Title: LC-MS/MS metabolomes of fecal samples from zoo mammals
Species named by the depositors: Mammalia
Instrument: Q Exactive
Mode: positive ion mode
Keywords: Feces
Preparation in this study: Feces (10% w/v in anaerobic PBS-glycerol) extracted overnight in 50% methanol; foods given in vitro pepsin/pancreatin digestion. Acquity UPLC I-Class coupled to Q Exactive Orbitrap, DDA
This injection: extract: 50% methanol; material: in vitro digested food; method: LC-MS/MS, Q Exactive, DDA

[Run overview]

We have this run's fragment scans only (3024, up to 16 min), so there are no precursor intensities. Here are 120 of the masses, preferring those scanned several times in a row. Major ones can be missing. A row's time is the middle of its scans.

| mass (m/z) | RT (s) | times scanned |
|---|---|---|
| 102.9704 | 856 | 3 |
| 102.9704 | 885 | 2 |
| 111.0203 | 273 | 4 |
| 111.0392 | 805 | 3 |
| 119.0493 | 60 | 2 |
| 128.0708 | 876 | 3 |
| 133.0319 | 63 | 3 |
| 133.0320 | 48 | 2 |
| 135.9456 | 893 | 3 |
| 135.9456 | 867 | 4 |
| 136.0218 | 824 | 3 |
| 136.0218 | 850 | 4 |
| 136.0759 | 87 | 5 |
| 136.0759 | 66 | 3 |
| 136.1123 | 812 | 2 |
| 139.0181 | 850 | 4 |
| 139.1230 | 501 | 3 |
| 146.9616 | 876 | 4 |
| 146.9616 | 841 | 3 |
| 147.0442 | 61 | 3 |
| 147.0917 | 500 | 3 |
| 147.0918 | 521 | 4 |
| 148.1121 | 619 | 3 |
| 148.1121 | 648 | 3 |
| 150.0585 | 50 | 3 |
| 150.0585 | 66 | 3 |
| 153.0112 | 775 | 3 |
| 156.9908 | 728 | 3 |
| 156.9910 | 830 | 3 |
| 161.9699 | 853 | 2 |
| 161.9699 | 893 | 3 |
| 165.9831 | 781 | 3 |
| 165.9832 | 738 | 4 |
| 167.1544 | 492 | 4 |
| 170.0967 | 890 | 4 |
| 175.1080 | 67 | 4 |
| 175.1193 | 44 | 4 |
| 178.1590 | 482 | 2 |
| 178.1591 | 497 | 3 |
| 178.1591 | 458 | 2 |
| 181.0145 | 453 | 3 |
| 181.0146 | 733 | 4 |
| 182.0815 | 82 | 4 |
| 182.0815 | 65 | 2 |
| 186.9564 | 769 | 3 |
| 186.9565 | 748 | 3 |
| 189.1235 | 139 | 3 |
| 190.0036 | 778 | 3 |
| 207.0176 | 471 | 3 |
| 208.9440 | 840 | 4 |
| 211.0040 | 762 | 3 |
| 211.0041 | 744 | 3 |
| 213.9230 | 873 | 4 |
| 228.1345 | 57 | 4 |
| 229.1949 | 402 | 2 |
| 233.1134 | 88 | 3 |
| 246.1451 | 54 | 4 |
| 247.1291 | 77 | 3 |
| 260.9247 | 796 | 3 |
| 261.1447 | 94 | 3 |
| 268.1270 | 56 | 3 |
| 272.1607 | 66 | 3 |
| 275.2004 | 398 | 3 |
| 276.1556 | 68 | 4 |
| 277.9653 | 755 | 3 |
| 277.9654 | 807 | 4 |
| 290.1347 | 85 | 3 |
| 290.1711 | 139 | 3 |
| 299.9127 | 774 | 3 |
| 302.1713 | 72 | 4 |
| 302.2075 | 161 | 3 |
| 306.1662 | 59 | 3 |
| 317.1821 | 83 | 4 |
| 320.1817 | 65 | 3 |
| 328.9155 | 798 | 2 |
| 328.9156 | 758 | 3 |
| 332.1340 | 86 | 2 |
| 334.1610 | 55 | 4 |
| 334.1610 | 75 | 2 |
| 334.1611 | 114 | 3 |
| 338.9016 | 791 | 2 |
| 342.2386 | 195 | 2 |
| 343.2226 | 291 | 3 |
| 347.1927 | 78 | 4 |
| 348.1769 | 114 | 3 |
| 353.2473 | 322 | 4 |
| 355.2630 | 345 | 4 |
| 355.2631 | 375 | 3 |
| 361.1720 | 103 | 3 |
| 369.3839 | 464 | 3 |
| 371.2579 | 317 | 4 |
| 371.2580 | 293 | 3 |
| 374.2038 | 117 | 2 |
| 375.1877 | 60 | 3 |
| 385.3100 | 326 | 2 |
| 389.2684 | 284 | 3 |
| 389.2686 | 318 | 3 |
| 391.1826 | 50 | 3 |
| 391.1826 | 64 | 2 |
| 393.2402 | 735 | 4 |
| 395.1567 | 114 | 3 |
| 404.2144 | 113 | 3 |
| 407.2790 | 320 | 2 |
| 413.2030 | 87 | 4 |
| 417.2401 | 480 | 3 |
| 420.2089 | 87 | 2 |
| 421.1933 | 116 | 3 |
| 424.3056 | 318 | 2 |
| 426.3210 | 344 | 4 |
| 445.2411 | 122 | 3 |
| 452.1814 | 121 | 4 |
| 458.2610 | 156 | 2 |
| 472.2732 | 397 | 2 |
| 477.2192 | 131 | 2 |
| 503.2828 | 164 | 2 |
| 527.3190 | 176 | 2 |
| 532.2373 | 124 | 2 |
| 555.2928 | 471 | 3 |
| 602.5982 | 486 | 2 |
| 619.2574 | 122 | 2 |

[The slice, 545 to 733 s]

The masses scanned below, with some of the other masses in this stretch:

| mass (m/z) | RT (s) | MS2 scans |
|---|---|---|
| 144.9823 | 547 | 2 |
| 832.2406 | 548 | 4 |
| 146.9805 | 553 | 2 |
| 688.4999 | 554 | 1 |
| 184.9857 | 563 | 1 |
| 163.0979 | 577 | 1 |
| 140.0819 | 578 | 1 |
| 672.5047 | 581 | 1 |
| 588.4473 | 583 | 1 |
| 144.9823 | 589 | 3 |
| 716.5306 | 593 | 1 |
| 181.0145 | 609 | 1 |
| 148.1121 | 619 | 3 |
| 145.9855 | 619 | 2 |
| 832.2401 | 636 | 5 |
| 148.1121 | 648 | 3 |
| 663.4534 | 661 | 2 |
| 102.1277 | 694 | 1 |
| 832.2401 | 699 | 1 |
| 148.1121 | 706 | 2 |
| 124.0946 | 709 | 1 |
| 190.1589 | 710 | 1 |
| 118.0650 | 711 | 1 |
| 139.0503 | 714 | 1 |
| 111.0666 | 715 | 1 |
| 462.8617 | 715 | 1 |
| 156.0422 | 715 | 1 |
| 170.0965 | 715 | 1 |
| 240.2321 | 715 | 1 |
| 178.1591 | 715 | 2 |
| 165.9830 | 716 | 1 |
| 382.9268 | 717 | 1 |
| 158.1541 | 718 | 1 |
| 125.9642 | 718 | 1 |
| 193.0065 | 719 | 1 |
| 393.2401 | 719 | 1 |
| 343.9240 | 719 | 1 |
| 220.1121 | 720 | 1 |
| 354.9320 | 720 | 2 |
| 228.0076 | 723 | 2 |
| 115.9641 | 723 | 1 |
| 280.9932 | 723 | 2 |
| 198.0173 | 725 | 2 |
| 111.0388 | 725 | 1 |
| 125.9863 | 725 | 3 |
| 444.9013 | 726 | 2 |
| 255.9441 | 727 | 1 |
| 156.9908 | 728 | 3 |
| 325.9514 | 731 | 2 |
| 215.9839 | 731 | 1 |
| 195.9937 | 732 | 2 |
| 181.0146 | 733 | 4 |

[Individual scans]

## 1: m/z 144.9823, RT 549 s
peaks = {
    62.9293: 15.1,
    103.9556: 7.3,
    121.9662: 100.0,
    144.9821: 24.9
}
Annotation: Reads as inorganic or metal-containing ion.

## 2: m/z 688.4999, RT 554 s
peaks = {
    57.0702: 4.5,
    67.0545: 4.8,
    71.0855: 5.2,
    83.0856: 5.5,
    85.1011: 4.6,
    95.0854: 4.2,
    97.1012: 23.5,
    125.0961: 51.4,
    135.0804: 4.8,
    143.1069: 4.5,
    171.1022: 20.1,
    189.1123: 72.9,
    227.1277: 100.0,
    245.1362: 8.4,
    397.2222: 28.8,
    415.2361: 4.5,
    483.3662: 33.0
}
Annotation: Peaks explained: 227.1277 C12H19O4+, 189.1123 C9H17O4+, 171.1022 C9H15O3+, 125.0961 C8H13O+, 97.1012 C7H13+, 83.0856 C6H11+. Ion formula probably C37H70NO10+.

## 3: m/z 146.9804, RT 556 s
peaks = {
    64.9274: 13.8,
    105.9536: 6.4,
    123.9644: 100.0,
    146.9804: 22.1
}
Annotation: Reads as magnesium adduct ion (MgC2H4N2O2Cl+).

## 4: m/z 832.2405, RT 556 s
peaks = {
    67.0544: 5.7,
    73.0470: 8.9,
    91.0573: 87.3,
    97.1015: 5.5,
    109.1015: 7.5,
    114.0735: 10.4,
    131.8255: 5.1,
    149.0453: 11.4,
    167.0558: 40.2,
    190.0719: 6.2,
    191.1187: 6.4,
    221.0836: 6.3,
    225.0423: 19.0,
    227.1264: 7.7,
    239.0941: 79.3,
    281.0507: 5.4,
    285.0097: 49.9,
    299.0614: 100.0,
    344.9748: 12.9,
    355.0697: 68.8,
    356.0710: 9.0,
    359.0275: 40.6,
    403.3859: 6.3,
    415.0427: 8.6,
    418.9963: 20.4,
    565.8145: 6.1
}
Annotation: Reads as siloxane background ion.

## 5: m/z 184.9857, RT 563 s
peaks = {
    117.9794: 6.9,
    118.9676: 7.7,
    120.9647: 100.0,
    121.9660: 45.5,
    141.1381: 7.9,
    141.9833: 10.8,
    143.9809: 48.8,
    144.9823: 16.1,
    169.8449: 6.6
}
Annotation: Reads as inorganic or metal-containing ion.

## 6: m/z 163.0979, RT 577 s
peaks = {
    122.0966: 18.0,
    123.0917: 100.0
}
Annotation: C8H11N4+; most likely C8H10N4 as [M+H]+. No structure assigned.

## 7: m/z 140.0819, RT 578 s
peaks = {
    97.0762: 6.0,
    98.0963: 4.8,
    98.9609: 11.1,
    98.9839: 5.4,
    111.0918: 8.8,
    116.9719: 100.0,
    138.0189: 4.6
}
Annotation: C6H10N3O+; most likely C6H9N3O as [M+H]+. No structure assigned. Some main peaks are unassigned, so the spectrum may be mixed.

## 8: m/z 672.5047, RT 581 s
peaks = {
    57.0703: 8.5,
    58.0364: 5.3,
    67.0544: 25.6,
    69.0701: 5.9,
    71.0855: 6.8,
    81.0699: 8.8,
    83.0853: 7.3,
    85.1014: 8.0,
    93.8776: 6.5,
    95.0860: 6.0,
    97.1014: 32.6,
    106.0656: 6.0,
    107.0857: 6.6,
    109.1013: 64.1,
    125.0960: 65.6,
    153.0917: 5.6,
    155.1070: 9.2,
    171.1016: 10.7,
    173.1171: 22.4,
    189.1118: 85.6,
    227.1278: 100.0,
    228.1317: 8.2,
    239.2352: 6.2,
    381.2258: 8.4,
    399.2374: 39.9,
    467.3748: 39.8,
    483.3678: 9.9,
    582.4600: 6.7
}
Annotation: Assigned product ions: 227.1278 C12H19O4+, 189.1118 C9H17O4+, 125.0960 C8H13O+, 109.1013 C8H13+. Ion formula probably C37H70NO9+.

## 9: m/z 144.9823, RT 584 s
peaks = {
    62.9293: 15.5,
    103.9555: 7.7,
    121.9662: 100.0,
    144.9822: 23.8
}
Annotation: Reads as inorganic or metal-containing ion.

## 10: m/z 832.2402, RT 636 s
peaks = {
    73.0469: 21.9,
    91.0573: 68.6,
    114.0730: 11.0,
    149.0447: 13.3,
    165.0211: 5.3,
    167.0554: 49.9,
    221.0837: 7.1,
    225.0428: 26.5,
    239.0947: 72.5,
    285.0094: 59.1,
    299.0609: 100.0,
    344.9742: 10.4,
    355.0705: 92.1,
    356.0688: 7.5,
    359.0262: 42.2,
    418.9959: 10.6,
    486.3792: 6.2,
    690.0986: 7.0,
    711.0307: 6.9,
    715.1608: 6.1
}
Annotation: Reads as siloxane background ion.

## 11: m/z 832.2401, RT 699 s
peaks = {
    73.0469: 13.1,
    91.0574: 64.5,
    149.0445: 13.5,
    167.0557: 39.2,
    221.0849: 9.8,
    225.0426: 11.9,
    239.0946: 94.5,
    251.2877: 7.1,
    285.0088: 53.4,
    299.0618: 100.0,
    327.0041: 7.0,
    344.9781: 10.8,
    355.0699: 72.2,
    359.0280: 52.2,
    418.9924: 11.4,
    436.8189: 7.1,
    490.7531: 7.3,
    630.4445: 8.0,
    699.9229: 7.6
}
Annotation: Reads as siloxane background ion.

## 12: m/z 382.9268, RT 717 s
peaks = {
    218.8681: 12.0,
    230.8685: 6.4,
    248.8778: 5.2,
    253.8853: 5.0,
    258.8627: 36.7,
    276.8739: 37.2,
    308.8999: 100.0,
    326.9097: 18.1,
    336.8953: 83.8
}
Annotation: Reads as inorganic or metal-containing ion.

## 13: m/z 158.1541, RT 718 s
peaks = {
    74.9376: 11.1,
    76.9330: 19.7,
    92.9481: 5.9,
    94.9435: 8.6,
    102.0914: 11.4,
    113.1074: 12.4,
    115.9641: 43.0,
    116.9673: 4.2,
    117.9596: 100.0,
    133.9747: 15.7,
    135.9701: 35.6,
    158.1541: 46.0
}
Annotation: Ion formula probably C9H20NO+. This spectrum alone may not be enough to confirm it. Some main peaks are unassigned, so the spectrum may be mixed.

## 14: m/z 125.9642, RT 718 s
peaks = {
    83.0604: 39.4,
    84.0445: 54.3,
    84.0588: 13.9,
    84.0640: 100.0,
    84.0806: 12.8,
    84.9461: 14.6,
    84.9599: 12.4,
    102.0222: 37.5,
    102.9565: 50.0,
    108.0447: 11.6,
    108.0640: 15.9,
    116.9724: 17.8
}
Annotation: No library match. No confident formula.

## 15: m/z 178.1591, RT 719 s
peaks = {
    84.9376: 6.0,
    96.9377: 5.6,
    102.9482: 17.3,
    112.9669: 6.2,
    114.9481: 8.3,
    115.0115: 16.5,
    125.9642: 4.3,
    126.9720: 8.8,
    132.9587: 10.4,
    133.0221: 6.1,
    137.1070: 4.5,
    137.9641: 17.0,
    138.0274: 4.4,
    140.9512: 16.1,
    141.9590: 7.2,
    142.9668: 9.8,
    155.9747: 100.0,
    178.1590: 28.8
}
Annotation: Ion formula probably C12H20N+. This scan alone may not settle the call. Some main peaks are unassigned, so the spectrum may be mixed.

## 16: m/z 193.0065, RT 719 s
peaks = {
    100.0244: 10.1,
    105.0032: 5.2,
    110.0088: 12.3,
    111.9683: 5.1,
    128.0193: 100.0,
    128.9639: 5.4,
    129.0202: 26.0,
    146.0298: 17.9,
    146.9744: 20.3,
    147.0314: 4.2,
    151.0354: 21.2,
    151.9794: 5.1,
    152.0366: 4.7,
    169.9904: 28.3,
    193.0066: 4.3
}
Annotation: Reads as inorganic or metal-containing ion. This scan alone may not settle the call.

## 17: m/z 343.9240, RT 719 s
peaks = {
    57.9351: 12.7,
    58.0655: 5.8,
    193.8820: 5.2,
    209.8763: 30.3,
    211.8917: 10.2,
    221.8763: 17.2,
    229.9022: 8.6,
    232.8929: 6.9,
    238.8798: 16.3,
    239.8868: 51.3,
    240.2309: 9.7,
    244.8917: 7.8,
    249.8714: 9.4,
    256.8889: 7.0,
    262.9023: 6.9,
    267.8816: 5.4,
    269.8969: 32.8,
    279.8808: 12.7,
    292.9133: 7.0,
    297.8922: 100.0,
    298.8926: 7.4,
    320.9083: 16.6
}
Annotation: Reads as inorganic or metal-containing ion.

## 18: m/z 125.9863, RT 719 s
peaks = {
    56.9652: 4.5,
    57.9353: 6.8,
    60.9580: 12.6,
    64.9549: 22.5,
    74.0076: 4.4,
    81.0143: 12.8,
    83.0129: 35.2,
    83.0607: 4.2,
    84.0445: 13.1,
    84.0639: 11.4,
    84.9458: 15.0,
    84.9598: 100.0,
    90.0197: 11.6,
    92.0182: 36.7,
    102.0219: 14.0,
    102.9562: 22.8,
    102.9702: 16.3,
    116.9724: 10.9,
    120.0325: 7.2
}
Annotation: Reads as inorganic or metal-containing ion.

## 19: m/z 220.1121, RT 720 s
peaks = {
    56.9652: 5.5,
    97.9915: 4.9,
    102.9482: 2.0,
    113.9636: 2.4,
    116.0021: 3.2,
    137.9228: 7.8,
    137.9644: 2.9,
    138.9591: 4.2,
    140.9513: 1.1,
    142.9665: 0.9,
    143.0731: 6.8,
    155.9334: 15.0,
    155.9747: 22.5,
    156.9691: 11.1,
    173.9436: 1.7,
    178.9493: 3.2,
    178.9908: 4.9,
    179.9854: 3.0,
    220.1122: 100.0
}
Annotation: C16H14N+; most likely C16H13N as [M+H]+. No structure assigned.

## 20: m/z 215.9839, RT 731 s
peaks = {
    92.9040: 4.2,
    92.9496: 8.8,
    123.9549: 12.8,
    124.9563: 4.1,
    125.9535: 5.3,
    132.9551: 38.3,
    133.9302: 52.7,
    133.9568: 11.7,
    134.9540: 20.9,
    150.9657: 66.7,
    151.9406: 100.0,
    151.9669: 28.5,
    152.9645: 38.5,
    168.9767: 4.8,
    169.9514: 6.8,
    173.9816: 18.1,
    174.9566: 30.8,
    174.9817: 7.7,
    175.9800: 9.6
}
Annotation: Reads as inorganic or metal-containing ion.

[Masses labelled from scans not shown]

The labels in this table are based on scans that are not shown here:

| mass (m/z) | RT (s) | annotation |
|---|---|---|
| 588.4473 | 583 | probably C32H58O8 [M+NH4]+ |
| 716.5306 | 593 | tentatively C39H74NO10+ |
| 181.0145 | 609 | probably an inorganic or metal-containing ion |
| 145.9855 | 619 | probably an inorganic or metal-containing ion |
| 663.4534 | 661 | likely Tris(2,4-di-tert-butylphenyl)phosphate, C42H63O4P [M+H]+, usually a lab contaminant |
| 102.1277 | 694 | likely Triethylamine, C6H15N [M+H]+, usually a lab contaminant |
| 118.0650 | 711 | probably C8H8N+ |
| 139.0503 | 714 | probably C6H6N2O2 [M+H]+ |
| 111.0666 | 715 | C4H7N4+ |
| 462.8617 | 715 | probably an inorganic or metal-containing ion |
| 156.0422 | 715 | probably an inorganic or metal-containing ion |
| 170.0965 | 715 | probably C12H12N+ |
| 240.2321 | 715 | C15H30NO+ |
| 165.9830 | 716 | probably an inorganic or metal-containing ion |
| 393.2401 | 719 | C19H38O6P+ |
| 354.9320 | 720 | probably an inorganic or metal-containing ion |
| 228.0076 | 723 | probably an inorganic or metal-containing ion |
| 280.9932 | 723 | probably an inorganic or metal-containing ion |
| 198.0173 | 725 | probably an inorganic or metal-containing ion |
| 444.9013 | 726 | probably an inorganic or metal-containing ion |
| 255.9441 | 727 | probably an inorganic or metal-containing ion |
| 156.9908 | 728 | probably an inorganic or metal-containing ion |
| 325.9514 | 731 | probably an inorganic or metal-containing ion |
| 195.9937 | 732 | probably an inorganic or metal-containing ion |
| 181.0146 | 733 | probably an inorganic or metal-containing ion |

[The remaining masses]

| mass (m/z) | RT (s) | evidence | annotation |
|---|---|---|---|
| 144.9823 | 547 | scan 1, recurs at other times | probably an inorganic or metal-containing ion (perhaps background, or a peak's tail) |
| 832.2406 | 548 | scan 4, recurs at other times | probably a siloxane background ion (perhaps background, or a peak's tail) |
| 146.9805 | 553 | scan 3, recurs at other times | probably a magnesium adduct ion (perhaps background, or a peak's tail) |
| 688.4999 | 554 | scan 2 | tentatively C37H70NO10+ |
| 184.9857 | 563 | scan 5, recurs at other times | probably an inorganic or metal-containing ion (perhaps background, or a peak's tail) |
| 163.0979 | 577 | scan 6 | probably C8H10N4 [M+H]+ |
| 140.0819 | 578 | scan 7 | probably C6H9N3O [M+H]+ (the spectrum may be mixed) |
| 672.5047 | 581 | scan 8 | tentatively C37H70NO9+ |
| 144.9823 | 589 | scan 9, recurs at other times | probably an inorganic or metal-containing ion (perhaps background, or a peak's tail) |
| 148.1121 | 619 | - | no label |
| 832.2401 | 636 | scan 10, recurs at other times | probably a siloxane background ion (perhaps background, or a peak's tail) |
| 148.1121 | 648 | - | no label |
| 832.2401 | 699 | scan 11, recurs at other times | probably a siloxane background ion (perhaps background, or a peak's tail) |
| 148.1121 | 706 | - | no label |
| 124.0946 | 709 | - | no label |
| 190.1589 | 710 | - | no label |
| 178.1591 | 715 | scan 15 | tentatively C12H20N+ (the spectrum may be mixed) |
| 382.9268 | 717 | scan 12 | probably an inorganic or metal-containing ion |
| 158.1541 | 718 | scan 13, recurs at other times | tentatively C9H20NO+ (the spectrum may be mixed) (perhaps background, or a peak's tail) |
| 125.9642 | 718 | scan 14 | no label |
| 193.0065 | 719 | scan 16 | probably an inorganic or metal-containing ion |
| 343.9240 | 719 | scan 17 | probably an inorganic or metal-containing ion |
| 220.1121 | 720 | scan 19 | probably C16H13N [M+H]+ |
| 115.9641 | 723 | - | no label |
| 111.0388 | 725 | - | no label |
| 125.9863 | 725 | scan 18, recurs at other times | probably an inorganic or metal-containing ion (perhaps background, or a peak's tail) |
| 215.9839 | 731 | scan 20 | probably an inorganic or metal-containing ion |